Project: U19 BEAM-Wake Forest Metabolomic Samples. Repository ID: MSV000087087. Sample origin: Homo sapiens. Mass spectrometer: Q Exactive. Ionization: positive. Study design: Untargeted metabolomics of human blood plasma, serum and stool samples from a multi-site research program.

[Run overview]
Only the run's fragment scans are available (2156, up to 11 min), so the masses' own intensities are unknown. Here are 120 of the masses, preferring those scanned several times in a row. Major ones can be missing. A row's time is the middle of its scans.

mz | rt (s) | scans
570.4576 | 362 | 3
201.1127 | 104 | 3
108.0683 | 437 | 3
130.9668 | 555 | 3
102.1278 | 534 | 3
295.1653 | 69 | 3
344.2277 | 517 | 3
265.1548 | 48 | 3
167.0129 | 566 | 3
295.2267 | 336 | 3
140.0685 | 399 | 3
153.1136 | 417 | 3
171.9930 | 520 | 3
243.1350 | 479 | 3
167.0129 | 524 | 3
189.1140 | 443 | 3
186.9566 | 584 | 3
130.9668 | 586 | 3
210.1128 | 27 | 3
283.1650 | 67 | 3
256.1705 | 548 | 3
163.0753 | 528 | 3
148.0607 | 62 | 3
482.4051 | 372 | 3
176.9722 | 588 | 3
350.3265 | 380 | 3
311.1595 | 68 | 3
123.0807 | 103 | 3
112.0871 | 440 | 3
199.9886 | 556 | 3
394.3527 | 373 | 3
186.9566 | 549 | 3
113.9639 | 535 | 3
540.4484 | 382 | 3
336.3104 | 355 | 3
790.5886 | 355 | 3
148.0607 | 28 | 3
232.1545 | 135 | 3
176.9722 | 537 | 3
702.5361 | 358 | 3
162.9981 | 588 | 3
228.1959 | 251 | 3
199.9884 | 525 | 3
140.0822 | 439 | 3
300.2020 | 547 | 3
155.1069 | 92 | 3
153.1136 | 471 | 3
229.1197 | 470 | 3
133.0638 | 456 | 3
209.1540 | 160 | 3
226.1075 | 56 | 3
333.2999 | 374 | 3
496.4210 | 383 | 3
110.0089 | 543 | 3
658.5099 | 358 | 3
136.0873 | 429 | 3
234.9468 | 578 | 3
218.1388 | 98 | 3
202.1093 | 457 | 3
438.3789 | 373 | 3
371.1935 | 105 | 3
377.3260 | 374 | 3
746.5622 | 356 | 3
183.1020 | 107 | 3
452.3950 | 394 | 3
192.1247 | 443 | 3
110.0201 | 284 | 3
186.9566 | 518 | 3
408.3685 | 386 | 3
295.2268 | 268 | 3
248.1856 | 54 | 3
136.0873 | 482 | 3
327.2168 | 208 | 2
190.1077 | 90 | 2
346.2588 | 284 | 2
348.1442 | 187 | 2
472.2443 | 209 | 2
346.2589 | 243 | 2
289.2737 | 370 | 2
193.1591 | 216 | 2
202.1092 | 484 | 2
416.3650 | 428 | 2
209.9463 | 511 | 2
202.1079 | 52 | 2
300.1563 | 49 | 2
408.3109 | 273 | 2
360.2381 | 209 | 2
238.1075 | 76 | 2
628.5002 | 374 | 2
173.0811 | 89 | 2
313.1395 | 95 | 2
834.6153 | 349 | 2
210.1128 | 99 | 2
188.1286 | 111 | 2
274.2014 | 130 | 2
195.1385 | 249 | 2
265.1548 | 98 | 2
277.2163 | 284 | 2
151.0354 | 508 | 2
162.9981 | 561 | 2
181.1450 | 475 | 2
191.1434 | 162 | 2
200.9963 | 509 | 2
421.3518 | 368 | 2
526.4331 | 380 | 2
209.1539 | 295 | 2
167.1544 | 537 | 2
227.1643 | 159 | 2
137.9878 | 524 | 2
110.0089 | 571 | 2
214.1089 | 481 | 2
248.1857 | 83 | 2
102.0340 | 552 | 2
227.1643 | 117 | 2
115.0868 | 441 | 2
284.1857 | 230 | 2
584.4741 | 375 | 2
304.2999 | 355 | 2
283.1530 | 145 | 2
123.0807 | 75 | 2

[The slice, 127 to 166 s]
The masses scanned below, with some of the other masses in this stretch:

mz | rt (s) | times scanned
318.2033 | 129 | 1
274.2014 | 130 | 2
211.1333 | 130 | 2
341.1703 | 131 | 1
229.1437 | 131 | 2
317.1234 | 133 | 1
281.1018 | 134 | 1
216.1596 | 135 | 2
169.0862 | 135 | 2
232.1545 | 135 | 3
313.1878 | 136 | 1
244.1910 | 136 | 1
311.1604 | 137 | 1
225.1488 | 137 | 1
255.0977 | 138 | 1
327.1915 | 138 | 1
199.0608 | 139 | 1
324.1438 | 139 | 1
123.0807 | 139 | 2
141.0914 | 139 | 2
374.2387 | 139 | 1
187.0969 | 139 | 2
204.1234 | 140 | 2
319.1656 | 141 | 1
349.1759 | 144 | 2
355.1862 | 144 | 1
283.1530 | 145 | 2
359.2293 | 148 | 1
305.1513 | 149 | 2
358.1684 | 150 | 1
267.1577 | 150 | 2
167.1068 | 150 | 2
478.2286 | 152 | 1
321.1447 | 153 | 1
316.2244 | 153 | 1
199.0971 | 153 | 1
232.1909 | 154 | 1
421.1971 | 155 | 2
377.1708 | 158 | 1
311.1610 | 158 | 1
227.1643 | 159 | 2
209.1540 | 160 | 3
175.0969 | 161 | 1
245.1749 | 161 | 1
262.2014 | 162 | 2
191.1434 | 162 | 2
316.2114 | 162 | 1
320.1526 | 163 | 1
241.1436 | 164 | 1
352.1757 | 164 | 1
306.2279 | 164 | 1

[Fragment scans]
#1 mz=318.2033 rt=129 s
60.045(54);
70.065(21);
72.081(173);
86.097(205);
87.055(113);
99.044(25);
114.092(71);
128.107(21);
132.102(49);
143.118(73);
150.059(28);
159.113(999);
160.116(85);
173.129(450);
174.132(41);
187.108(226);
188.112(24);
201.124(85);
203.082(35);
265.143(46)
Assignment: C14H28N3O5+; most likely C14H27N3O5 as [M+H]+. No structure assigned.
Peak assignments:
m/z 60.045 C2H6NO+
m/z 72.081 C4H10N+
m/z 86.097 C5H12N+
m/z 87.055 C3H7N2O+
m/z 114.092 C6H12NO+
m/z 132.102 C6H14NO2+
m/z 143.118 C7H15N2O+
m/z 159.113 C7H15N2O2+
m/z 173.129 C8H17N2O2+
m/z 187.108 C8H15N2O3+
m/z 201.124 C9H17N2O3+
Ranked candidates for C14H27N3O5 [M+H]+:
0.14 Ser-Val-Leu, CC(C)CC(NC(=O)C(NC(=O)C(N)CO)C(C)C)C(=O)O
0.12 Ser-Val-Ile, CCC(C)C(NC(=O)C(NC(=O)C(N)CO)C(C)C)C(=O)O
0.74 other

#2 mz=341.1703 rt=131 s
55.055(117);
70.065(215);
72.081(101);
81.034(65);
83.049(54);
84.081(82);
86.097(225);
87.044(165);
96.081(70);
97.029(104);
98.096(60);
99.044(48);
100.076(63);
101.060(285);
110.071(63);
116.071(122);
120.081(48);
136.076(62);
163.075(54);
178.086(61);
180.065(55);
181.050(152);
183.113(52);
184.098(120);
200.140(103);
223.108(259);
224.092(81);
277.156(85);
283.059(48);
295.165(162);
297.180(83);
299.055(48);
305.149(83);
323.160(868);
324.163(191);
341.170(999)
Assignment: C16H25N2O6+; most likely C16H24N2O6 as [M+H]+. No structure assigned.
Peak assignments:
m/z 55.055 C4H7+
m/z 70.065 C4H8N+
m/z 72.081 C4H10N+
m/z 81.034 C5H5O+
m/z 83.049 C5H7O+
m/z 84.081 C5H10N+
m/z 86.097 C5H12N+
m/z 87.044 C4H7O2+
m/z 96.081 C6H10N+
m/z 97.029 C5H5O2+
m/z 98.096 C6H12N+
m/z 99.044 C5H7O2+
m/z 100.076 C5H10NO+
m/z 101.060 C5H9O2+
m/z 116.071 C5H10NO2+
m/z 120.081 C8H10N+
m/z 136.076 C8H10NO+
m/z 163.075 C10H11O2+
m/z 178.086 C10H12NO2+
m/z 180.065 C9H10NO3+
m/z 181.050 C9H9O4+
m/z 183.113 C9H15N2O2+
m/z 184.098 C9H14NO3+
m/z 223.108 C11H15N2O3+
m/z 224.092 C11H14NO4+
m/z 277.156 C15H21N2O3+
m/z 295.165 C15H23N2O4+
m/z 305.149 C16H21N2O4+
m/z 323.160 C16H23N2O5+
m/z 341.170 precursor
Ranked candidates for C16H24N2O6 [M+H]+:
0.15 Miridesap, O=C(O)C1CCCN1C(=O)CCCCC(=O)N1CCCC1C(=O)O
0.03 CC(C)C1C(=O)N2CCCC2C2(O)OC(C(=O)O)(C(C)C)C(=O)N12
0.82 other

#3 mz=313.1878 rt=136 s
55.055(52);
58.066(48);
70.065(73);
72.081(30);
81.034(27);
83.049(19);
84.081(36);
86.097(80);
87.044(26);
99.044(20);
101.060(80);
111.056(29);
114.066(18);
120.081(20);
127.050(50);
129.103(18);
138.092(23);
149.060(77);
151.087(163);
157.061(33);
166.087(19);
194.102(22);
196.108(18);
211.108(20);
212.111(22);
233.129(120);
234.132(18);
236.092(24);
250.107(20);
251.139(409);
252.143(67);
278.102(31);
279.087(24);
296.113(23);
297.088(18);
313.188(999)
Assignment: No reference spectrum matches. No confident formula. Fragments with one fitting formula: 157.061 C6H9N2O3+, 151.087 C8H11N2O+, 138.092 C8H12NO+, 127.050 C5H7N2O2+, 111.056 C5H7N2O+, 101.060 C5H9O2+, 99.044 C5H7O2+, 87.044 C4H7O2+, 86.097 C5H12N+, 84.081 C5H10N+, 81.034 C5H5O+, 72.081 C4H10N+, 70.065 C4H8N+, 58.066 C3H8N+, 55.055 C4H7+.

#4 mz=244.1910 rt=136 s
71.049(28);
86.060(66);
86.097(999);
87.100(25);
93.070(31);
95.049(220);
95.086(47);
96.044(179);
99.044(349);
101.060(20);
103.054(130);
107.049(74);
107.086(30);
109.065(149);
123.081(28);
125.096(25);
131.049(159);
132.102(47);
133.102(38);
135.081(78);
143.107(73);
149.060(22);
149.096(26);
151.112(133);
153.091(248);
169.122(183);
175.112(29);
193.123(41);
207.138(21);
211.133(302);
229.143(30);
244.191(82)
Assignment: C13H26NO3+; most likely C13H25NO3 as [M+H]+. No structure assigned.
Peak assignments:
m/z 86.060 C4H8NO+
m/z 86.097 C5H12N+
m/z 95.049 C6H7O+
m/z 95.086 C7H11+
m/z 96.044 C5H6NO+
m/z 99.044 C5H7O2+
m/z 103.054 C8H7+
m/z 107.049 C7H7O+
m/z 109.065 C7H9O+
m/z 132.102 C6H14NO2+
m/z 143.107 C8H15O2+
m/z 151.112 C10H15O+
m/z 169.122 C10H17O2+
m/z 244.191 precursor

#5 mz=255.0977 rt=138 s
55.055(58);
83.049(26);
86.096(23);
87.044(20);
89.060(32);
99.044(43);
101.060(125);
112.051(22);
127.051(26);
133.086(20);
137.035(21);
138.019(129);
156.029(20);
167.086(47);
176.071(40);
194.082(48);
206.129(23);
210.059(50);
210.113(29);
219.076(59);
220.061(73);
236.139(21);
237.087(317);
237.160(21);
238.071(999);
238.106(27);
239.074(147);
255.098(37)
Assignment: The ion is C11H15N2O5+.
Peak assignments:
m/z 55.055 C4H7+
m/z 99.044 C5H7O2+
m/z 101.060 C5H9O2+
m/z 138.019 C6H4NO3+
m/z 194.082 C10H12NO3+
m/z 219.076 C11H11N2O3+
m/z 220.061 C11H10NO4+
m/z 237.087 C11H13N2O4+
m/z 238.071 C11H12NO5+
m/z 255.098 precursor

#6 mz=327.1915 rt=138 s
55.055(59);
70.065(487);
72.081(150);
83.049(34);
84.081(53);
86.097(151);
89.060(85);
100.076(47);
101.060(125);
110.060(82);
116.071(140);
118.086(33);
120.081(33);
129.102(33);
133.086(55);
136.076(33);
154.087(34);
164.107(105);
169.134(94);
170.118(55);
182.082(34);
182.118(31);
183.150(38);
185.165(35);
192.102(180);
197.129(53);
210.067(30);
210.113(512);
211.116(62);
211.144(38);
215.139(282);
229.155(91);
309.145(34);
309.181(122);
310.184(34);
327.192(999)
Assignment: C16H27N2O5+; most likely C16H26N2O5 as [M+H]+. No structure assigned.
Peak assignments:
m/z 55.055 C4H7+
m/z 70.065 C4H8N+
m/z 72.081 C4H10N+
m/z 83.049 C5H7O+
m/z 84.081 C5H10N+
m/z 86.097 C5H12N+
m/z 89.060 C4H9O2+
m/z 100.076 C5H10NO+
m/z 101.060 C5H9O2+
m/z 110.060 C6H8NO+
m/z 116.071 C5H10NO2+
m/z 118.086 C5H12NO2+
m/z 120.081 C8H10N+
m/z 129.102 C6H13N2O+
m/z 133.086 C6H13O3+
m/z 136.076 C8H10NO+
m/z 154.087 C8H12NO2+
m/z 164.107 C10H14NO+
m/z 169.134 C9H17N2O+
m/z 170.118 C9H16NO2+
m/z 182.082 C9H12NO3+
m/z 182.118 C10H16NO2+
m/z 183.150 C10H19N2O+
m/z 185.165 C10H21N2O+
m/z 192.102 C11H14NO2+
m/z 197.129 C10H17N2O2+
m/z 210.113 C11H16NO3+
m/z 211.144 C11H19N2O2+
m/z 215.139 C10H19N2O3+
m/z 229.155 C11H21N2O3+
m/z 309.181 C16H25N2O4+
m/z 327.192 precursor

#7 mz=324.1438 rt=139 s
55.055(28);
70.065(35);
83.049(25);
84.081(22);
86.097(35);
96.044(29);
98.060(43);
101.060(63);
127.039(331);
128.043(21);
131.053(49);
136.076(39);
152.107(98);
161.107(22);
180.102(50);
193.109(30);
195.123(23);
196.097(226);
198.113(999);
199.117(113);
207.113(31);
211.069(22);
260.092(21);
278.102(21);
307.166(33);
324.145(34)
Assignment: C16H22NO6+; most likely C16H21NO6 as [M+H]+. No structure assigned.
Peak assignments:
m/z 98.060 C5H8NO+
m/z 101.060 C5H9O2+
m/z 127.039 C6H7O3+
m/z 152.107 C9H14NO+
m/z 180.102 C10H14NO2+
m/z 196.097 C10H14NO3+
m/z 198.113 C10H16NO3+
m/z 324.145 precursor

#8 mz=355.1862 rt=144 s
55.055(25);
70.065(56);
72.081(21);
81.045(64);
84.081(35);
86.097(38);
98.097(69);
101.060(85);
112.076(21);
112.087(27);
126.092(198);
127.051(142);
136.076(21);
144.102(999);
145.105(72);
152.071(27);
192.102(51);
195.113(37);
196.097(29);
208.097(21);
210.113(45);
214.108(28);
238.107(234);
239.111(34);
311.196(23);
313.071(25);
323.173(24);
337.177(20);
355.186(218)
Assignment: Ion formula probably C17H27N2O6+.
Peak assignments:
m/z 70.065 C4H8N+
m/z 81.045 C4H5N2+
m/z 98.097 C6H12N+
m/z 101.060 C5H9O2+
m/z 126.092 C7H12NO+
m/z 127.051 C5H7N2O2+
m/z 144.102 C7H14NO2+
m/z 192.102 C11H14NO2+
m/z 210.113 C11H16NO3+
m/z 238.107 C12H16NO4+
m/z 355.186 precursor

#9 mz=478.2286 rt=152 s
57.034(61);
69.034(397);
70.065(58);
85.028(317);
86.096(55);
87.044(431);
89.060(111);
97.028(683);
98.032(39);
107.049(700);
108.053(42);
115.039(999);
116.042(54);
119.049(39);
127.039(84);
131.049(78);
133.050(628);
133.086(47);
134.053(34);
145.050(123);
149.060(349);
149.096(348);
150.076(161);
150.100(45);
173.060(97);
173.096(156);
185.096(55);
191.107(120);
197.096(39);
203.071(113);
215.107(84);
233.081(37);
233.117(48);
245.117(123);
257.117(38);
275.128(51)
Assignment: The ion is C21H36NO11+. Likely class: Fatty Acyls.
Peak assignments:
m/z 57.034 C3H5O+
m/z 69.034 C4H5O+
m/z 85.028 C4H5O2+
m/z 87.044 C4H7O2+
m/z 89.060 C4H9O2+
m/z 97.028 C5H5O2+
m/z 107.049 C7H7O+
m/z 115.039 C5H7O3+
m/z 127.039 C6H7O3+
m/z 131.049 C9H7O+
m/z 133.050 C5H9O4+
m/z 133.086 C6H13O3+
m/z 145.050 C6H9O4+
m/z 149.060 C9H9O2+
m/z 149.096 C10H13O+
m/z 150.076 C5H12NO4+
m/z 173.060 C11H9O2+
m/z 173.096 C12H13O+
m/z 185.096 C13H13O+
m/z 191.107 C12H15O2+
m/z 203.071 C12H11O3+
m/z 215.107 C14H15O2+
m/z 233.117 C14H17O3+
m/z 245.117 C15H17O3+

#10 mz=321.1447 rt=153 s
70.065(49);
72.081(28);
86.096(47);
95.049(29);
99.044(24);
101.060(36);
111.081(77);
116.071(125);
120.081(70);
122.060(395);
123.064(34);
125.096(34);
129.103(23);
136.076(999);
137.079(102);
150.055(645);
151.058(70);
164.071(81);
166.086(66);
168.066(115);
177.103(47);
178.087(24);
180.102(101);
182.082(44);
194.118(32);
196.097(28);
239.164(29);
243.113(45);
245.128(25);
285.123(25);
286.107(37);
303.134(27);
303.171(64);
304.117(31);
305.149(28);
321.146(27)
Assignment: Ion formula probably C16H21N2O5+. This ion alone may not settle the call.
Peak assignments:
m/z 70.065 C4H8N+
m/z 86.096 C5H12N+
m/z 111.081 C7H11O+
m/z 116.071 C5H10NO2+
m/z 120.081 C8H10N+
m/z 122.060 C7H8NO+
m/z 136.076 C8H10NO+
m/z 150.055 C8H8NO2+
m/z 164.071 C9H10NO2+
m/z 166.086 C9H12NO2+
m/z 168.066 C8H10NO3+
m/z 177.103 C10H13N2O+
m/z 180.102 C10H14NO2+
m/z 182.082 C9H12NO3+
m/z 243.113 C14H15N2O2+
m/z 321.146 precursor

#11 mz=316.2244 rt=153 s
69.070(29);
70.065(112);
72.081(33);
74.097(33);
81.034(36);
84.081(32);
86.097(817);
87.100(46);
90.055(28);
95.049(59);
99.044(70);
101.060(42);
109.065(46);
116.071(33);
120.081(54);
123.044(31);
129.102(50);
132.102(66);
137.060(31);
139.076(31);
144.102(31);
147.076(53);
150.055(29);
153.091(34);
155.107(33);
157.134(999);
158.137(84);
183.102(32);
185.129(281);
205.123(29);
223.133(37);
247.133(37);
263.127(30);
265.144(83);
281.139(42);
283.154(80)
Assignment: C15H30N3O4+; most likely C15H29N3O4 as [M+H]+. No structure assigned.
Peak assignments:
m/z 70.065 C4H8N+
m/z 86.097 C5H12N+
m/z 95.049 C6H7O+
m/z 99.044 C5H7O2+
m/z 101.060 C5H9O2+
m/z 109.065 C7H9O+
m/z 120.081 C8H10N+
m/z 129.102 C6H13N2O+
m/z 132.102 C6H14NO2+
m/z 147.076 C5H11N2O3+
m/z 157.134 C8H17N2O+
m/z 185.129 C9H17N2O2+
Ranked candidates for C15H29N3O4 [M+H]+:
0.08 Ala-Ile-Ile, CCC(C)C(NC(=O)C(NC(=O)C(C)N)C(C)CC)C(=O)O
0.06 Ala-Ile-Leu, CCC(C)C(NC(=O)C(C)N)C(=O)NC(CC(C)C)C(=O)O
0.05 Ala-Leu-Ile, CCC(C)C(NC(=O)C(CC(C)C)NC(=O)C(C)N)C(=O)O
0.03 Ala-Leu-Leu, CC(C)CC(NC(=O)C(CC(C)C)NC(=O)C(C)N)C(=O)O
0.78 other

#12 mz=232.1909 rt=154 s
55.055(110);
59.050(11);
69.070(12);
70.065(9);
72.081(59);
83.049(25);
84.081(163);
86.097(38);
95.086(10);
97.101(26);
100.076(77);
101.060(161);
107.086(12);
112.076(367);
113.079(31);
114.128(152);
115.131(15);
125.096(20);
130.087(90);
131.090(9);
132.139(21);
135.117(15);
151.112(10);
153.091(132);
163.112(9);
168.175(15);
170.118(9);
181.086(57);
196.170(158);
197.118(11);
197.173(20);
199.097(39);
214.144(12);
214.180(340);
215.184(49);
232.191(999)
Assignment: C12H26NO3+; most likely C12H25NO3 as [M+H]+. No structure assigned.
Peak assignments:
m/z 55.055 C4H7+
m/z 72.081 C4H10N+
m/z 83.049 C5H7O+
m/z 84.081 C5H10N+
m/z 86.097 C5H12N+
m/z 97.101 C7H13+
m/z 100.076 C5H10NO+
m/z 101.060 C5H9O2+
m/z 112.076 C6H10NO+
m/z 114.128 C7H16N+
m/z 125.096 C8H13O+
m/z 130.087 C6H12NO2+
m/z 132.139 C7H18NO+
m/z 168.175 C11H22N+
m/z 196.170 C12H22NO+
m/z 214.180 C12H24NO2+
m/z 232.191 precursor

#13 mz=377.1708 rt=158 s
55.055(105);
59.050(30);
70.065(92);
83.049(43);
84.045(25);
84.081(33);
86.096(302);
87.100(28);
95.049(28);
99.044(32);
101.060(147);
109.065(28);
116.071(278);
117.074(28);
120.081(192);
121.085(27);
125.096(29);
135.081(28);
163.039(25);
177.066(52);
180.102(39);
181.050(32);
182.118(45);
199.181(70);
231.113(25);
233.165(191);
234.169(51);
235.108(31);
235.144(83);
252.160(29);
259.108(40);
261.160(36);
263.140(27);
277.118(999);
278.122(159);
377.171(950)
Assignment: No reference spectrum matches. Formula candidates: C19H25N2O6+ 0.87. The first would be C19H24N2O6 as [M+H]+. Assuming C19H25N2O6+: peaks explained: 277.118 C14H17N2O4+, 259.108 C14H15N2O3+, 235.144 C13H19N2O2+, 233.165 C14H21N2O+, 182.118 C10H16NO2+, 177.066 C9H9N2O2+, 120.081 C8H10N+, 116.071 C5H10NO2+, 101.060 C5H9O2+, 86.096 C5H12N+, 83.049 C5H7O+, 70.065 C4H8N+, 55.055 C4H7+.

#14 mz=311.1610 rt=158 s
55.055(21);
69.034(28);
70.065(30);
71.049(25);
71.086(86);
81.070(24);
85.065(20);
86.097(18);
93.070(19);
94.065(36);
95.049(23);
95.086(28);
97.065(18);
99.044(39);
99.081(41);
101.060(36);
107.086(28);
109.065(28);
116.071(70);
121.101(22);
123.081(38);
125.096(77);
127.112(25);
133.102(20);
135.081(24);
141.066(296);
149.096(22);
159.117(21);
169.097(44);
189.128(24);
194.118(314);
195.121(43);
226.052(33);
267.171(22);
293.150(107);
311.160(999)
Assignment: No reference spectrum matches. Formula candidates: C15H23N2O5+ 0.71. The first would be C15H22N2O5 as [M+H]+. Assuming C15H23N2O5+: assigned ions: 293.150 C15H21N2O4+, 267.171 C14H23N2O3+, 194.118 C11H16NO2+, 189.128 C13H17O+, 169.097 C8H13N2O2+, 159.117 C12H15+, 149.096 C10H13O+, 141.066 C6H9N2O2+, 135.081 C9H11O+, 133.102 C10H13+, 127.112 C8H15O+, 125.096 C8H13O+, 123.081 C8H11O+, 121.101 C9H13+, 116.071 C5H10NO2+, 109.065 C7H9O+, 107.086 C8H11+, 101.060 C5H9O2+, 99.081 C6H11O+, 99.044 C5H7O2+, 97.065 C6H9O+, 95.086 C7H11+, 95.049 C6H7O+, 94.065 C6H8N+, 93.070 C7H9+, 86.097 C5H12N+, 85.065 C5H9O+, 81.070 C6H9+, 71.086 C5H11+, 71.049 C4H7O+, 70.065 C4H8N+, 69.034 C4H5O+, 55.055 C4H7+. Mass differences fit H2O to 293.150.

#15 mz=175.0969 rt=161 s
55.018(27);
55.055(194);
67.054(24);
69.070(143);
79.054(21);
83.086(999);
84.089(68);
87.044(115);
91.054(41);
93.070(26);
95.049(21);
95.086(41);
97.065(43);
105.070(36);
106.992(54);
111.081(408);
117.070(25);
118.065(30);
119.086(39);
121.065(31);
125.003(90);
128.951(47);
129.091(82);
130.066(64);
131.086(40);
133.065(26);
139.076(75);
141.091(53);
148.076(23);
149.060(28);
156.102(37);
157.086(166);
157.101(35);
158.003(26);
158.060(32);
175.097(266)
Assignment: Level 3: C8H14O4 | [M+H]+ | Suberic acid or isomer | O=C(O)CCCCCCC(=O)O In shorthand, FA 8:1;O2.
Peak assignments:
m/z 55.018 C3H3O+
m/z 55.055 C4H7+
m/z 67.054 C5H7+
m/z 69.070 C5H9+
m/z 83.086 C6H11+
m/z 93.070 C7H9+
m/z 95.086 C7H11+
m/z 97.065 C6H9O+
m/z 111.081 C7H11O+
m/z 121.065 C8H9O+
m/z 129.091 C7H13O2+
m/z 139.076 C8H11O2+
m/z 157.086 C8H13O3+
m/z 175.097 precursor

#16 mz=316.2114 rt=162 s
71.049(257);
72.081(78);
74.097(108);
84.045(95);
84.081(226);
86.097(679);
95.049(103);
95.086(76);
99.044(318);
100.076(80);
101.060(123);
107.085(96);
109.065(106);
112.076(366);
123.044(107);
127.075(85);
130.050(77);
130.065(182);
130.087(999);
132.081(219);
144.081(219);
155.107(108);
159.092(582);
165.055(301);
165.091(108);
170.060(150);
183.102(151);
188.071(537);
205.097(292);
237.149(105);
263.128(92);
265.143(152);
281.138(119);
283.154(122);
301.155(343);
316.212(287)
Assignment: Ion formula probably C16H30NO5+. This scan alone may not settle the call.
Peak assignments:
m/z 71.049 C4H7O+
m/z 95.049 C6H7O+
m/z 95.086 C7H11+
m/z 99.044 C5H7O2+
m/z 101.060 C5H9O2+
m/z 107.085 C8H11+
m/z 109.065 C7H9O+
m/z 123.044 C7H7O2+
m/z 127.075 C7H11O2+
m/z 155.107 C9H15O2+
m/z 165.055 C9H9O3+
m/z 165.091 C10H13O2+
m/z 183.102 C10H15O3+
m/z 237.149 C14H21O3+
m/z 316.212 precursor

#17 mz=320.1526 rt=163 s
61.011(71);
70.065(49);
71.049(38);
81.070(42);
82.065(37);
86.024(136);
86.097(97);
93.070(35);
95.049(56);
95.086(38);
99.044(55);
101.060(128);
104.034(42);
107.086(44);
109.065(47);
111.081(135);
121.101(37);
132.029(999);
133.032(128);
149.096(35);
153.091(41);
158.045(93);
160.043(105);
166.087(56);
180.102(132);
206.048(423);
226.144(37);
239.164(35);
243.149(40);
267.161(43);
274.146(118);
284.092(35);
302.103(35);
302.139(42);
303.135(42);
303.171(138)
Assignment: C14H26NO5S+; most likely C14H25NO5S as [M+H]+. No structure assigned. Likely class: Carboxylic acids and derivatives.
Peak assignments:
m/z 61.011 C2H5S+
m/z 70.065 C4H8N+
m/z 81.070 C6H9+
m/z 86.024 C3H4NO2+
m/z 86.097 C5H12N+
m/z 95.049 C6H7O+
m/z 99.044 C5H7O2+
m/z 101.060 C5H9O2+
m/z 104.034 C3H6NO3+
m/z 107.086 C8H11+
m/z 109.065 C7H9O+
m/z 111.081 C7H11O+
m/z 132.029 C4H6NO4+
m/z 153.091 C9H13O2+
m/z 158.045 C6H8NO4+
m/z 160.043 C6H10NO2S+
m/z 166.087 C9H12NO2+
m/z 180.102 C10H14NO2+
m/z 206.048 C7H12NO4S+
Ranked candidates for C14H25NO5S [M+H]+:
0.17 CCCCCC(=O)CC(NC(CCSC)C(=O)O)C(=O)O (in silico)
0.83 other

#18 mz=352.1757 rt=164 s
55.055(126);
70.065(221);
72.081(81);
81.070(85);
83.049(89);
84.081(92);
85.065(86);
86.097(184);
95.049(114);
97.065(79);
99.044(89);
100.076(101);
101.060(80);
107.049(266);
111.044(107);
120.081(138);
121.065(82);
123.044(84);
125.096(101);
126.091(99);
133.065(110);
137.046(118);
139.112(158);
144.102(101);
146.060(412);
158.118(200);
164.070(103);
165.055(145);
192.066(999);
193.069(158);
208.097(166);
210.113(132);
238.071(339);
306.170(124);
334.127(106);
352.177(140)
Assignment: C18H26NO6+; most likely C18H25NO6 as [M+H]+. No structure assigned.
Peak assignments:
m/z 55.055 C4H7+
m/z 70.065 C4H8N+
m/z 72.081 C4H10N+
m/z 81.070 C6H9+
m/z 83.049 C5H7O+
m/z 84.081 C5H10N+
m/z 85.065 C5H9O+
m/z 86.097 C5H12N+
m/z 95.049 C6H7O+
m/z 97.065 C6H9O+
m/z 99.044 C5H7O2+
m/z 100.076 C5H10NO+
m/z 101.060 C5H9O2+
m/z 107.049 C7H7O+
m/z 111.044 C6H7O2+
m/z 120.081 C8H10N+
m/z 121.065 C8H9O+
m/z 123.044 C7H7O2+
m/z 125.096 C8H13O+
m/z 126.091 C7H12NO+
m/z 133.065 C9H9O+
m/z 139.112 C9H15O+
m/z 144.102 C7H14NO2+
m/z 146.060 C9H8NO+
m/z 158.118 C8H16NO2+
m/z 164.070 C9H10NO2+
m/z 165.055 C9H9O3+
m/z 192.066 C10H10NO3+
m/z 208.097 C11H14NO3+
m/z 210.113 C11H16NO3+
m/z 238.071 C11H12NO5+
m/z 306.170 C17H24NO4+
m/z 352.177 precursor

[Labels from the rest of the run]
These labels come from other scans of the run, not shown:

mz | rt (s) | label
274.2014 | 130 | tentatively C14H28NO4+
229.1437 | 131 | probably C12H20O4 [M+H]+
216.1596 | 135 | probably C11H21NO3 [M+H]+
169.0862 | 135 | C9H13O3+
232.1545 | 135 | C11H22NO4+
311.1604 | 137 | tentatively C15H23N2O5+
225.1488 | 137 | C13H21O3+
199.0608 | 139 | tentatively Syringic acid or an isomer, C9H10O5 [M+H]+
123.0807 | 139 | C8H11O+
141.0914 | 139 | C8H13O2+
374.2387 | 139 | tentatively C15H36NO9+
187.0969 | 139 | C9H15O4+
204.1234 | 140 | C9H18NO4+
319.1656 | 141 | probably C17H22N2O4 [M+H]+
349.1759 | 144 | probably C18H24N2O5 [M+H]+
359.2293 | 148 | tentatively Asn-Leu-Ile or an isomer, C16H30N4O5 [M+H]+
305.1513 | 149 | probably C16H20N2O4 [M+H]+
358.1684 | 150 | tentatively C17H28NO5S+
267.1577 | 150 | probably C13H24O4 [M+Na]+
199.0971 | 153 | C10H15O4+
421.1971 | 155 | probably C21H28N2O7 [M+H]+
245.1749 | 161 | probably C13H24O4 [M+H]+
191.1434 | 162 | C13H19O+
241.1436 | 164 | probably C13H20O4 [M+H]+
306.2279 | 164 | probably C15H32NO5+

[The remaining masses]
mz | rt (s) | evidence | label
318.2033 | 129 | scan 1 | probably C14H27N3O5 [M+H]+
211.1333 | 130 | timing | probably [M+H-H2O]+ of the molecule that gives 229.1437 (C12H20O4)
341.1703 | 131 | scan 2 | probably C16H24N2O6 [M+H]+
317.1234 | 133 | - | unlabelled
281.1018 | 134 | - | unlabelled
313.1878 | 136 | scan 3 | unlabelled
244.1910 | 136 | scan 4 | probably C13H25NO3 [M+H]+
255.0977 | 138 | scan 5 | C11H15N2O5+
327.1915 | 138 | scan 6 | probably C16H26N2O5 [M+H]+
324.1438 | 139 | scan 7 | probably C16H21NO6 [M+H]+
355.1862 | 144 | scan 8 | tentatively C17H27N2O6+
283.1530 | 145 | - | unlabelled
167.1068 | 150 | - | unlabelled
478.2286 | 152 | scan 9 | C21H36NO11+
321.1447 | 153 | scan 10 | tentatively C16H21N2O5+
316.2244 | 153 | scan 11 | probably C15H29N3O4 [M+H]+
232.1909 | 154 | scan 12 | probably C12H25NO3 [M+H]+
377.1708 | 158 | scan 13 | unlabelled
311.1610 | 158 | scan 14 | unlabelled
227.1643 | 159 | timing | probably [M+H-H2O]+ of the molecule that gives 245.1749 (C13H24O4)
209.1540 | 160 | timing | probably [M+H-2H2O]+ of the molecule that gives 245.1749 (C13H24O4)
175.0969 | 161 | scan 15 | tentatively Suberic acid or an isomer, C8H14O4 [M+H]+
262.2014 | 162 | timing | probably [M+NH4]+ of the molecule that gives 245.1749 (C13H24O4)
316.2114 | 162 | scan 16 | tentatively C16H30NO5+
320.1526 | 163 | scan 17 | probably C14H25NO5S [M+H]+
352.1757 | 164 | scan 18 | probably C18H25NO6 [M+H]+

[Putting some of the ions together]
- At 131 s, 2 masses probably come from one molecule, C12H20O4: 229.1437 [M+H]+ and 211.1333 [M+H-H2O]+.
- At 161 s, 4 masses probably come from one molecule, C13H24O4: 245.1749 [M+H]+, 262.2014 [M+NH4]+, 227.1643 [M+H-H2O]+ and 209.1540 [M+H-2H2O]+.